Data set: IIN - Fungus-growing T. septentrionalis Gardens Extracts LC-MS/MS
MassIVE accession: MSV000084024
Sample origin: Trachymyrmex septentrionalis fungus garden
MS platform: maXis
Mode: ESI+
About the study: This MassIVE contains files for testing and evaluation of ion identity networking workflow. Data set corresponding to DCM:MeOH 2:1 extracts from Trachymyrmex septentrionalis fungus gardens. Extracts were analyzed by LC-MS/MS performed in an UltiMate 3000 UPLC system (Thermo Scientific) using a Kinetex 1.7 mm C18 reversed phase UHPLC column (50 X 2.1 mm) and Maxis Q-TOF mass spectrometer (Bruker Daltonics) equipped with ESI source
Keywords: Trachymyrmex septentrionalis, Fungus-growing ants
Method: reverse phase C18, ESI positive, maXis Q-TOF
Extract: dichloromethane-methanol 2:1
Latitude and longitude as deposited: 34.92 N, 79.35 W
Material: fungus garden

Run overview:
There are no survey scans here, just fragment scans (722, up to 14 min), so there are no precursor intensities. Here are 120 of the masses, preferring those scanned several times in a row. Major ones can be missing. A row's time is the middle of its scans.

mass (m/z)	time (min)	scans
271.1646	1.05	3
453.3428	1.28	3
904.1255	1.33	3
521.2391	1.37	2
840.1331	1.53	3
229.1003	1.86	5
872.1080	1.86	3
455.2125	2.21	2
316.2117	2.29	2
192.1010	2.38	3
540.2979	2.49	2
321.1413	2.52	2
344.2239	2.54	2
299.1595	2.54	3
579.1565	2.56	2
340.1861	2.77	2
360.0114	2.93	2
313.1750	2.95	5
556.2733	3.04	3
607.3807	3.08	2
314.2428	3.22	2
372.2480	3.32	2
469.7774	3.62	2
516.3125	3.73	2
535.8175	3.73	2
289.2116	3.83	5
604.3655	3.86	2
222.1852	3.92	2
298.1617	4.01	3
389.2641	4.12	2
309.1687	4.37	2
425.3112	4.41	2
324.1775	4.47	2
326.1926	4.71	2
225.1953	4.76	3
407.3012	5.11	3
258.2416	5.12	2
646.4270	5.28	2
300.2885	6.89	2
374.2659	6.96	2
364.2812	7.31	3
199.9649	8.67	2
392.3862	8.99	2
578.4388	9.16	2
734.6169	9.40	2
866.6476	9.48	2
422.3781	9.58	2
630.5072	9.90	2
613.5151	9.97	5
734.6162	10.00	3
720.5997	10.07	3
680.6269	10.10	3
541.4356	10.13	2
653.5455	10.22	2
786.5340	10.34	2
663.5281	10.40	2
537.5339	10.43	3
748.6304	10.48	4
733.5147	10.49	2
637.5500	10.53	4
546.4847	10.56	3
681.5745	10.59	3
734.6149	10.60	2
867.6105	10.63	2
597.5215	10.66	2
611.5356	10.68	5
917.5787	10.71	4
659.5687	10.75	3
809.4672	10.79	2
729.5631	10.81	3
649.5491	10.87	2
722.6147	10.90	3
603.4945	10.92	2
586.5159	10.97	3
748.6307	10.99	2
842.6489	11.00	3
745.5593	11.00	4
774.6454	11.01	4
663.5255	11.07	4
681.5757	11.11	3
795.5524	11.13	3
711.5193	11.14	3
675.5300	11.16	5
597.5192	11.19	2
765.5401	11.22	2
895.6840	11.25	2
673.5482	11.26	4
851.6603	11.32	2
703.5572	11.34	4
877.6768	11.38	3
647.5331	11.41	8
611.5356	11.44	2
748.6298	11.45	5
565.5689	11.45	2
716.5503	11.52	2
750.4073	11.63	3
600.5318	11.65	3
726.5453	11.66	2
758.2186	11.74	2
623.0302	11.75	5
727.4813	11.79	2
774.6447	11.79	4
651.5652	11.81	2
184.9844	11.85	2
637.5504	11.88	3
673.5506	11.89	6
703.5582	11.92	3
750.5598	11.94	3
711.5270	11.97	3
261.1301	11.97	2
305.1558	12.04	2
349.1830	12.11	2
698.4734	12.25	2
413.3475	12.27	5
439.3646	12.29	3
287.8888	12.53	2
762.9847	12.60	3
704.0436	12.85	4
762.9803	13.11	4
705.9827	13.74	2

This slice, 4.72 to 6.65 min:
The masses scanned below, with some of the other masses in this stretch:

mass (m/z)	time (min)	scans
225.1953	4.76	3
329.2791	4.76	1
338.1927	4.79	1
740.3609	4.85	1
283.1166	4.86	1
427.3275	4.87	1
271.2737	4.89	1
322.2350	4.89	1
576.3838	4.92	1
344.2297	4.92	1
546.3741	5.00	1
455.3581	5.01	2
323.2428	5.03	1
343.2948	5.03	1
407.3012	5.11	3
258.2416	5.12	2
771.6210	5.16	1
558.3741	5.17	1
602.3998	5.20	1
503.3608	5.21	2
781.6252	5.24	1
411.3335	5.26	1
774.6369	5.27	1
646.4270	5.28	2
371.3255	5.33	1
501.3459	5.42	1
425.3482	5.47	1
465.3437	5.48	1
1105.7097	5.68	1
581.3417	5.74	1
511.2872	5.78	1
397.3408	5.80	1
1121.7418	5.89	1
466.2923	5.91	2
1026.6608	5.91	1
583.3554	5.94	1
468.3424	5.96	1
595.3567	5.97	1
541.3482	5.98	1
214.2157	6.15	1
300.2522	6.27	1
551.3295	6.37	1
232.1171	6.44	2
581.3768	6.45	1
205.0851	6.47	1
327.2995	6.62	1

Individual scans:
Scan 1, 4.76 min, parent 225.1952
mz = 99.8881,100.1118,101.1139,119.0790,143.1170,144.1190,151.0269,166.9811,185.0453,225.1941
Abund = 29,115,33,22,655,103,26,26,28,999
[M+H]+ of C13H24N2O, probably Dicyclohexylurea, O=C(NC1CCCCC1)NC1CCCCC1. Class: Organic carbonic acids and derivatives. This scan alone may not settle the call.
Annotated peaks: 225.1941 = precursor | 143.1170 = C7H15N2O+ (piece *NC(=O)NC1CCCCC1) | 100.1118 = C6H14N+ (piece *NC1CCCCC1)
Chance of each structure for C13H24N2O [M+H]+: Dicyclohexylurea, O=C(NC1CCCCC1)NC1CCCCC1 0.78 | something else 0.22

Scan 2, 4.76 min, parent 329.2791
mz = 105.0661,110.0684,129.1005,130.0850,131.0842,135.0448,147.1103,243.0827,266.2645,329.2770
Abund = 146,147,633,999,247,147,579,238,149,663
Likely Lys-C12:0, CCCCCCCCCCCC(=O)NC(CCCCN)C(=O)O or a close isomer (C18H36N2O3, [M+H]+).

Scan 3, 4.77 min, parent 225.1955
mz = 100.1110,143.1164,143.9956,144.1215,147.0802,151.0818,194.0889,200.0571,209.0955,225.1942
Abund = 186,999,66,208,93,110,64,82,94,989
[M+H]+ of C13H24N2O, probably Dicyclohexylurea, O=C(NC1CCCCC1)NC1CCCCC1. This scan alone may not settle the call.
Annotated peaks: 225.1942 = precursor | 143.1164 = C7H15N2O+ (piece *NC(=O)NC1CCCCC1) | 100.1110 = C6H14N+ (piece *NC1CCCCC1)
Chance of each structure for C13H24N2O [M+H]+: Dicyclohexylurea, O=C(NC1CCCCC1)NC1CCCCC1 0.78 | something else 0.22

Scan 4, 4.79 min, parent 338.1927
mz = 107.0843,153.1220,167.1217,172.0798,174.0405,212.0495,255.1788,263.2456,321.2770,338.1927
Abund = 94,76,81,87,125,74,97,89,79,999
No annotation.

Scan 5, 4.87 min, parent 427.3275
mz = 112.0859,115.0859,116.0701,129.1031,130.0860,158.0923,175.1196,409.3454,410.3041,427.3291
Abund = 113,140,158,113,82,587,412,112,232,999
Likely formula C22H42N4O4 ([M+H]+, ion C22H43N4O4+). Class: Carboxylic acids and derivatives.
Annotated peaks: 427.3291 = precursor | 410.3041 = C22H40N3O4+ (loss of NH3) | 175.1196 = C6H15N4O2+ | 158.0923 = C6H12N3O2+ | 130.0860 = C6H12NO2+ | 129.1031 = C6H13N2O+ | 116.0701 = C5H10NO2+ | 115.0859 = C5H11N2O+ | 112.0859 = C5H10N3+
Chance of each structure for C22H42N4O4 [M+H]+: CCCCCCCC(=O)CCCCCCCC(=O)NC(CCCNC(=N)N)C(=O)O (in silico) 0.19 | CCCCCCCCC(=O)CCCCCCC(=O)NC(CCCNC(=N)N)C(=O)O (in silico) 0.05 | something else 0.76

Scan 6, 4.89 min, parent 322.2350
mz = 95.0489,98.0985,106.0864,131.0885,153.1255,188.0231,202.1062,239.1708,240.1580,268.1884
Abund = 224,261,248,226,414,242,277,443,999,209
Fragments with one fitting formula: 106.0864 C4H12NO2+.

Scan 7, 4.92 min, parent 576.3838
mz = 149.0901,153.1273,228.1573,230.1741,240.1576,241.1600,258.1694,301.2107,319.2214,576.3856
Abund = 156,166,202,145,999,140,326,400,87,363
Tentative composition C28H54N3O9+.
Annotated peaks: 576.3856 = precursor | 319.2214 = C15H31N2O5+ | 301.2107 = C15H29N2O4+ | 258.1694 = C13H24NO4+ | 240.1576 = C13H22NO3+ | 230.1741 = C12H24NO3+ | 228.1573 = C12H22NO3+ | 153.1273 = C10H17O+

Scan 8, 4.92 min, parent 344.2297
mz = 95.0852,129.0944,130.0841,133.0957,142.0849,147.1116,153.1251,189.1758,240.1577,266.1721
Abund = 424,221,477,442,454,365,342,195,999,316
Fragments with one fitting formula: 147.1116 C6H15N2O2+, 133.0957 C5H13N2O2+, 95.0852 C7H11+.

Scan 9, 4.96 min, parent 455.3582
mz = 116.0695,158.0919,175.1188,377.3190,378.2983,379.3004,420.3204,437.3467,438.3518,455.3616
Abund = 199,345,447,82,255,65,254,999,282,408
Likely formula C24H46N4O4 ([M+H]+, ion C24H47N4O4+).
Annotated peaks: 455.3616 = precursor | 437.3467 = C24H45N4O3+ (loss of H2O) | 420.3204 = C24H42N3O3+ (loss of H2O + NH3) | 378.2983 = C23H40NO3+ (loss of CH7N3O) | 377.3190 = C23H41N2O2+ (loss of CH6N2O2) | 175.1188 = C6H15N4O2+ | 158.0919 = C6H12N3O2+
Chance of each structure for C24H46N4O4 [M+H]+: CCCCCCCCCC(=O)CCCCCCCC(=O)NC(CCCNC(=N)N)C(=O)O (in silico) 0.05 | CCCCCCCCC(=O)CCCCCCCCC(=O)NC(CCCNC(=N)N)C(=O)O (in silico) 0.04 | CCCCCCC1CCC(CCCCCCCC(=O)NC(CCCNC(=N)N)C(=O)O)O1 (in silico) 0.03 | something else 0.88

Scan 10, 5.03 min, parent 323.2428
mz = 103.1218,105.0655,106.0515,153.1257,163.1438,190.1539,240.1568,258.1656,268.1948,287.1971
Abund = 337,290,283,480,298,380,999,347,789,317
Fragments with one fitting formula: 103.1218 C5H15N2+.

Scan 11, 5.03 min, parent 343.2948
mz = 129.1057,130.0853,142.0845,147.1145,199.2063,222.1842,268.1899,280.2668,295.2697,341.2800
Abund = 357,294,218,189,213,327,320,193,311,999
Tentative composition C19H39N2O3+. This scan alone may not settle the call. Some main peaks are unassigned, so the spectrum may be mixed.

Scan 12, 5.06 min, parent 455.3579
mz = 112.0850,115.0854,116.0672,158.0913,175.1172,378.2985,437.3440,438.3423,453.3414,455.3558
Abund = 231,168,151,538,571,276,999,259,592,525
Tentative composition C24H47N4O4+. This scan alone may not settle the call.

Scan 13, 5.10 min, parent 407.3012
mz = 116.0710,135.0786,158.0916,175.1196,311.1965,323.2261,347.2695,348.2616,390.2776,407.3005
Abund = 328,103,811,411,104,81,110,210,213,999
Tentative composition C22H39N4O3+. Class: Carboxylic acids and derivatives.
Annotated peaks: 407.3005 = precursor | 390.2776 = C22H36N3O3+ (loss of NH3) | 348.2616 = C20H34N3O2+ (loss of C2H5NO) | 347.2695 = C21H35N2O2+ (loss of CH4N2O) | 175.1196 = C6H15N4O2+ | 158.0916 = C6H12N3O2+ | 116.0710 = C5H10NO2+

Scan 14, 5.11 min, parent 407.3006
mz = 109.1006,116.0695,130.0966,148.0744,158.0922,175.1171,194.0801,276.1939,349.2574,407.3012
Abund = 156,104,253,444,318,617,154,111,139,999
Fragments with one fitting formula: 130.0966 C5H12N3O+, 116.0695 C5H10NO2+.

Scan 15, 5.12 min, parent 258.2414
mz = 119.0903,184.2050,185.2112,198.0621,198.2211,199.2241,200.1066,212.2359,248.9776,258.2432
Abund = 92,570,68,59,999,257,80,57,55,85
Likely formula C15H31NO2 ([M+H]+, ion C15H32NO2+).
Annotated peaks: 258.2432 = precursor | 212.2359 = C14H30N+ (loss of CH2O2) | 198.2211 = C13H28N+ (loss of C2H4O2) | 184.2050 = C12H26N+ (loss of C3H6O2)

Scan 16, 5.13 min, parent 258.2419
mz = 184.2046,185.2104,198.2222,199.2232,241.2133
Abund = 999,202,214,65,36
Likely formula C15H31NO2 ([M+H]+, ion C15H32NO2+).
Annotated peaks: 198.2222 = C13H28N+ (loss of C2H4O2) | 184.2046 = C12H26N+ (loss of C3H6O2)

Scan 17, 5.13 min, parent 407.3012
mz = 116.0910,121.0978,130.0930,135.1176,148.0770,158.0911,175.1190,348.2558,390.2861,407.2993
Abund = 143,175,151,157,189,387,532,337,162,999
Fragments with one fitting formula: 135.1176 C10H15+.

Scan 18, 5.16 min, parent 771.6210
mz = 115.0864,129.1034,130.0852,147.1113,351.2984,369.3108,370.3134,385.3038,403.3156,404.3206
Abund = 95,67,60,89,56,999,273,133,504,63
Fragments with one fitting formula: 129.1034 C6H13N2O+, 115.0864 C5H11N2O+.

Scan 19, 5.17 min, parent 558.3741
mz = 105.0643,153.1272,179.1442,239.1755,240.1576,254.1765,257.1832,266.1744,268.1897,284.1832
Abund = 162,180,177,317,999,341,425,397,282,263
No confident match or formula.

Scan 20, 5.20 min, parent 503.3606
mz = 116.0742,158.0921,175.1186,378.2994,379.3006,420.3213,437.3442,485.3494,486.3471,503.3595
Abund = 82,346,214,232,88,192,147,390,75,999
Mass differences fit H2O to 485.3494.

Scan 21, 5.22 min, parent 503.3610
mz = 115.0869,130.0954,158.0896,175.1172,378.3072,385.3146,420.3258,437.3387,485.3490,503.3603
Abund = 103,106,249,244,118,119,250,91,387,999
Mass differences fit H2O to 485.3490. Fragments with one fitting formula: 115.0869 C5H11N2O+.

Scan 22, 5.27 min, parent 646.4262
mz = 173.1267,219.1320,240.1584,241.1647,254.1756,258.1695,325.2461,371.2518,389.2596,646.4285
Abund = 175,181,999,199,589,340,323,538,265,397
Unknown.

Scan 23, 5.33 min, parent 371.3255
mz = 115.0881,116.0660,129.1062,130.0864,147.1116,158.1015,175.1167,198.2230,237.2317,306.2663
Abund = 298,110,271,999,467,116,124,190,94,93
Composition C21H43N2O3+; not identified further.
Annotated peaks: 237.2317 = C15H29N2+ | 198.2230 = C13H28N+ | 147.1116 = C6H15N2O2+ | 130.0864 = C6H12NO2+

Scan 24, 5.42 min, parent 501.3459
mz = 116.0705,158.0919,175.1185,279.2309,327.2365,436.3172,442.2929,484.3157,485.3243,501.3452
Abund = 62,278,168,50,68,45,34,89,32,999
Candidate ion formulas, none certain: C28H45N4O4+, score 0.25. Fragments with one fitting formula: 116.0705 C5H10NO2+.

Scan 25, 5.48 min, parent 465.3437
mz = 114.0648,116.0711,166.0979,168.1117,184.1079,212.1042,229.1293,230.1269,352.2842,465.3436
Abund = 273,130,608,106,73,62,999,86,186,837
Tentative composition C25H45N4O4+.
Annotated peaks: 465.3436 = precursor | 352.2842 = C21H38NO3+ | 230.1269 = C13H16N3O+ | 229.1293 = C9H17N4O3+ | 184.1079 = C8H14N3O2+ | 168.1117 = C8H14N3O+ | 166.0979 = C8H12N3O+ | 116.0711 = C5H10NO2+ | 114.0648 = C4H8N3O+

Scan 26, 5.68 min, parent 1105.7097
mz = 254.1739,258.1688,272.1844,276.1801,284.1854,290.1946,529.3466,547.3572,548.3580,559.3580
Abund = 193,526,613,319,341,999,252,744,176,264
Not annotated.

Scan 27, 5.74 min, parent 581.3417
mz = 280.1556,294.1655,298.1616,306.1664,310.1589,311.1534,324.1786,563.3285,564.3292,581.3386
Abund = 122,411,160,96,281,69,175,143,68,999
Candidate ion formulas, none certain: C30H49N2O9+, score 0.56. Assuming C30H49N2O9+: assigned ions: 563.3285 C30H47N2O8+, 324.1786 C17H26NO5+, 311.1534 C22H19N2+, 310.1589 C23H20N+, 280.1556 C15H22NO4+. Mass differences fit H2O to 563.3285.

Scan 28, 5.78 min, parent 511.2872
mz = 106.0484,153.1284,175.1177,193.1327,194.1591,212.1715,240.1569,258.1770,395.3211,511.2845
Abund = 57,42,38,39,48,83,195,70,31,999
Fragments with one fitting formula: 153.1284 C10H17O+.

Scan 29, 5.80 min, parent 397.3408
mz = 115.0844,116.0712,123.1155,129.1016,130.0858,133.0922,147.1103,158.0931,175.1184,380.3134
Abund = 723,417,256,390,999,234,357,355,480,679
Tentative composition C23H45N2O3+. Class: Carboxylic acids and derivatives.
Annotated peaks: 380.3134 = C23H42NO3+ (loss of NH3) | 130.0858 = C6H12NO2+ | 129.1016 = C6H13N2O+ | 123.1155 = C9H15+ | 116.0712 = C5H10NO2+

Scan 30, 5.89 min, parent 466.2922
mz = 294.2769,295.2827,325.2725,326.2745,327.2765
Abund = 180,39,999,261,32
lysophosphatidylethanolamine; LPE 17:1; C22H44NO7P; [M+H]+.
Annotated peaks: 325.2725 = C20H37O3+ | 294.2769 = C19H36NO+

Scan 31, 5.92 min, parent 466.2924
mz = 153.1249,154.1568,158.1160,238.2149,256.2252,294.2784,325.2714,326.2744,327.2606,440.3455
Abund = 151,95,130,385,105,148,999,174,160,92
[M+H]+ of LPE 17:1, C22H44NO7P (rule-based lipid annotation). Double-bond position and branching are not determined.
Annotated peaks: 325.2714 = C20H37O3+ | 294.2784 = C19H36NO+ | 256.2252 = C15H30NO2+ | 238.2149 = C15H28NO+

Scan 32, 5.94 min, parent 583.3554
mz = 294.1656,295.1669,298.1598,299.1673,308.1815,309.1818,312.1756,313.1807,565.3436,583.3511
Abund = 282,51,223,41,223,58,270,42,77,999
Candidate ion formulas, none certain: C34H51N2O4S+, score 0.54. Assuming C34H51N2O4S+: assigned product ions: 565.3436 C34H49N2O3S+, 299.1673 C16H27O3S+. Mass differences fit H2O to 565.3436.

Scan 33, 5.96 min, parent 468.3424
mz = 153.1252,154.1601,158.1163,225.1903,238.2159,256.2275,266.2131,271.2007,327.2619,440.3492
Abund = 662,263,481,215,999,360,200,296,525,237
[M+H]+ of C25H45N3O5; a weak lead is Xefoampeptide D, CCCCCC1CC(=O)NC(CC(C)C)C(=O)NC(CC(C)C)C(=O)NC(C(C)C)C(=O)O1 or something close to it. Class: Peptidomimetics.
Annotated peaks: 440.3492 = C24H46N3O4+ (loss of CO) | 327.2619 = C18H35N2O3+ | 271.2007 = C14H27N2O3+ | 266.2131 = C16H28NO2+ | 256.2275 = C15H30NO2+ | 238.2159 = C15H28NO+ | 158.1163 = C8H16NO2+ | 154.1601 = C10H20N+
Chance of each structure for C25H45N3O5 [M+H]+: Xefoampeptide D, CCCCC1CC(=O)NC(CC(C)C)C(=O)NC(CC(C)C)C(=O)NC(C(C)(C)C)C(=O)O1 0.13 | CCCCCCCC1CC(=O)NC(CC(C)C)C(=O)NC(CC(C)C)C(=O)NC(C)C(=O)O1 (in silico) 0.09 | something else 0.78

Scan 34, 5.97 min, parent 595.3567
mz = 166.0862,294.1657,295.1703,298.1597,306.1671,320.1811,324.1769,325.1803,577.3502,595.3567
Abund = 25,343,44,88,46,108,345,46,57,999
Candidate ion formulas, none certain: C29H52N2NaO9+, score 0.13.

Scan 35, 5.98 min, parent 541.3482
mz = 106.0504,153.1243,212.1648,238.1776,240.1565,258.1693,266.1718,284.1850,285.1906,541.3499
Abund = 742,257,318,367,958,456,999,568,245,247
Likely formula C28H48N2O8 ([M+H]+, ion C28H49N2O8+).
Annotated peaks: 541.3499 = precursor | 284.1850 = C15H26NO4+ | 258.1693 = C13H24NO4+ | 212.1648 = C12H22NO2+ | 106.0504 = C3H8NO3+
Chance of each structure for C28H48N2O8 [M+H]+: Serratamolide B, CCCCCCC=CCC1CC(O)=NC(CO)C(=O)OC(CCCCCCC)CC(O)=NC(CO)C(=O)O1 0.19 | something else 0.81

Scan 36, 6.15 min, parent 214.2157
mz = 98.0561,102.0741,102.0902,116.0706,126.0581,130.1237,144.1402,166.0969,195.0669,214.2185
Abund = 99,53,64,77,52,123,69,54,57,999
Fragments with one fitting formula: 130.1237 C7H16NO+.

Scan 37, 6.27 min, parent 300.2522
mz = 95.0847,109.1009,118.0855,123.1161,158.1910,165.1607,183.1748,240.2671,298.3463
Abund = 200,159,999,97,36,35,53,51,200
Level 3: C17H33NO3 | [M+H]+ | Val-C12:0 or isomer | CCCCCCCCCCCC(=O)NC(C(=O)O)C(C)C Chain, branch and double-bond positions are not determined.
Annotated peaks: 183.1748 = C12H23O+ | 123.1161 = C9H15+ | 118.0855 = C5H12NO2+ | 109.1009 = C8H13+ | 95.0847 = C7H11+

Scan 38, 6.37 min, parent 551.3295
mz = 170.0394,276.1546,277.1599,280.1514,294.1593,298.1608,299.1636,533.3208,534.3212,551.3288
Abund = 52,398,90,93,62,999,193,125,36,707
Likely formula C27H48N2O8 ([M+Na]+, ion C27H48N2NaO8+).
Annotated peaks: 551.3288 = precursor | 533.3208 = C27H46N2NaO7+ (loss of H2O) | 280.1514 = C13H23NNaO4+ | 276.1546 = C14H23NNaO3+
Chance of each structure for C27H48N2O8 [M+Na]+: serratamolide D, CCCCCCCCC1CC(O)=NC(CO)C(=O)OC(CCCCCCC)CC(O)=NC(CO)C(=O)O1 0.43 | something else 0.57

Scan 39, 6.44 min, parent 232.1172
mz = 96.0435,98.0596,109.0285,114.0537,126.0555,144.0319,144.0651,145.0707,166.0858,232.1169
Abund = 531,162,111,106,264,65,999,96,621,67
Composition C10H18NO5+; not identified further. Class: Organooxygen compounds.
Annotated peaks: 232.1169 = precursor | 166.0858 = C9H12NO2+ | 144.0651 = C6H10NO3+ (loss of C4H8O2) | 126.0555 = C6H8NO2+ | 114.0537 = C5H8NO2+ | 109.0285 = C6H5O2+ | 98.0596 = C5H8NO+ | 96.0435 = C5H6NO+

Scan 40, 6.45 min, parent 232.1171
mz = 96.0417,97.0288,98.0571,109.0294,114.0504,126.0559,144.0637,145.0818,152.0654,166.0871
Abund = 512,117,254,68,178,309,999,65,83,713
Fragments with one fitting formula: 126.0559 C6H8NO2+.

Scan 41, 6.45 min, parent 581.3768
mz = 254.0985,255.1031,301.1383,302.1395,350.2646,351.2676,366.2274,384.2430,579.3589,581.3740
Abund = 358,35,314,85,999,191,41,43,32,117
Likely formula C29H54N2O8 ([M+Na]+, ion C29H54N2NaO8+).
Annotated peaks: 581.3740 = precursor | 350.2646 = C19H37NNaO3+ | 254.0985 = C10H17NNaO5+
Chance of each structure for C29H54N2O8 [M+Na]+: CCCCCCCCCCCCCC(=O)NC(C(=O)OC1OC(CO)C(O)C(O)C1NC(=O)CCC)C(C)C 0.26 | something else 0.74

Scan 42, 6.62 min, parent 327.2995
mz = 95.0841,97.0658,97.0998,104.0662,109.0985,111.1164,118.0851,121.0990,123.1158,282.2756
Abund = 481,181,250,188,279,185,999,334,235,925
Fragments with one fitting formula: 118.0851 C5H12NO2+, 111.1164 C8H15+, 97.0998 C7H13+, 97.0658 C6H9O+.

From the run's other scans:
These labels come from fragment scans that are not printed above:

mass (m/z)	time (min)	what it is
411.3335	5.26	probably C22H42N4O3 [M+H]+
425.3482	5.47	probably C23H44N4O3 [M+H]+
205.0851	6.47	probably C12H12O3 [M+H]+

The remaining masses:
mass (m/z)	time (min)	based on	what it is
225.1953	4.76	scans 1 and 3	likely Dicyclohexylurea, C13H24N2O [M+H]+, usually a lab contaminant
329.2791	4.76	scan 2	likely Lys-C12:0 or an isomer, C18H36N2O3 [M+H]+
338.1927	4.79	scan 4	unlabelled
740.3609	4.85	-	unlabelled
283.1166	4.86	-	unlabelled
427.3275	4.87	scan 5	probably C22H42N4O4 [M+H]+
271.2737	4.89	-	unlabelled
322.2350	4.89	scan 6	unlabelled
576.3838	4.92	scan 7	tentatively C28H54N3O9+
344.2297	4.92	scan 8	unlabelled
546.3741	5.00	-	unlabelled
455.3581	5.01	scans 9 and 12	probably C24H46N4O4 [M+H]+
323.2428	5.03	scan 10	unlabelled
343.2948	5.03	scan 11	tentatively C19H39N2O3+ (the spectrum may be mixed)
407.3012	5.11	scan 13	tentatively C22H39N4O3+
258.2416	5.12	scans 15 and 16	probably C15H31NO2 [M+H]+
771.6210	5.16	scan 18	unlabelled
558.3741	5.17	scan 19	unlabelled
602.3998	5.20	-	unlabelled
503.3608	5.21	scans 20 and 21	unlabelled
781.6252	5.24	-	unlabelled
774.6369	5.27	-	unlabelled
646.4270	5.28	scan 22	unlabelled
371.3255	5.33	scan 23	C21H43N2O3+
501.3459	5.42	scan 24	unlabelled
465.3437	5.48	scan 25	tentatively C25H45N4O4+
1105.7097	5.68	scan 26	unlabelled
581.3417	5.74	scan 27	unlabelled
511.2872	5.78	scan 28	unlabelled
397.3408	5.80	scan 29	tentatively C23H45N2O3+
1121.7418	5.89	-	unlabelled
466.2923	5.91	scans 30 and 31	LPE 17:1, C22H44NO7P [M+H]+
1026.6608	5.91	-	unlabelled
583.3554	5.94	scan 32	unlabelled
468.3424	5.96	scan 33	tentatively Xefoampeptide D or an isomer, C25H45N3O5 [M+H]+
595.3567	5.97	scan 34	unlabelled
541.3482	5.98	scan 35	probably C28H48N2O8 [M+H]+
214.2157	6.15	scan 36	unlabelled
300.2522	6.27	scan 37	tentatively Val-C12:0 or an isomer, C17H33NO3 [M+H]+
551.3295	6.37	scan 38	probably C27H48N2O8 [M+Na]+
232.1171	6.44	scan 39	C10H18NO5+
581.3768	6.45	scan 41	probably C29H54N2O8 [M+Na]+
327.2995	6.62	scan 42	unlabelled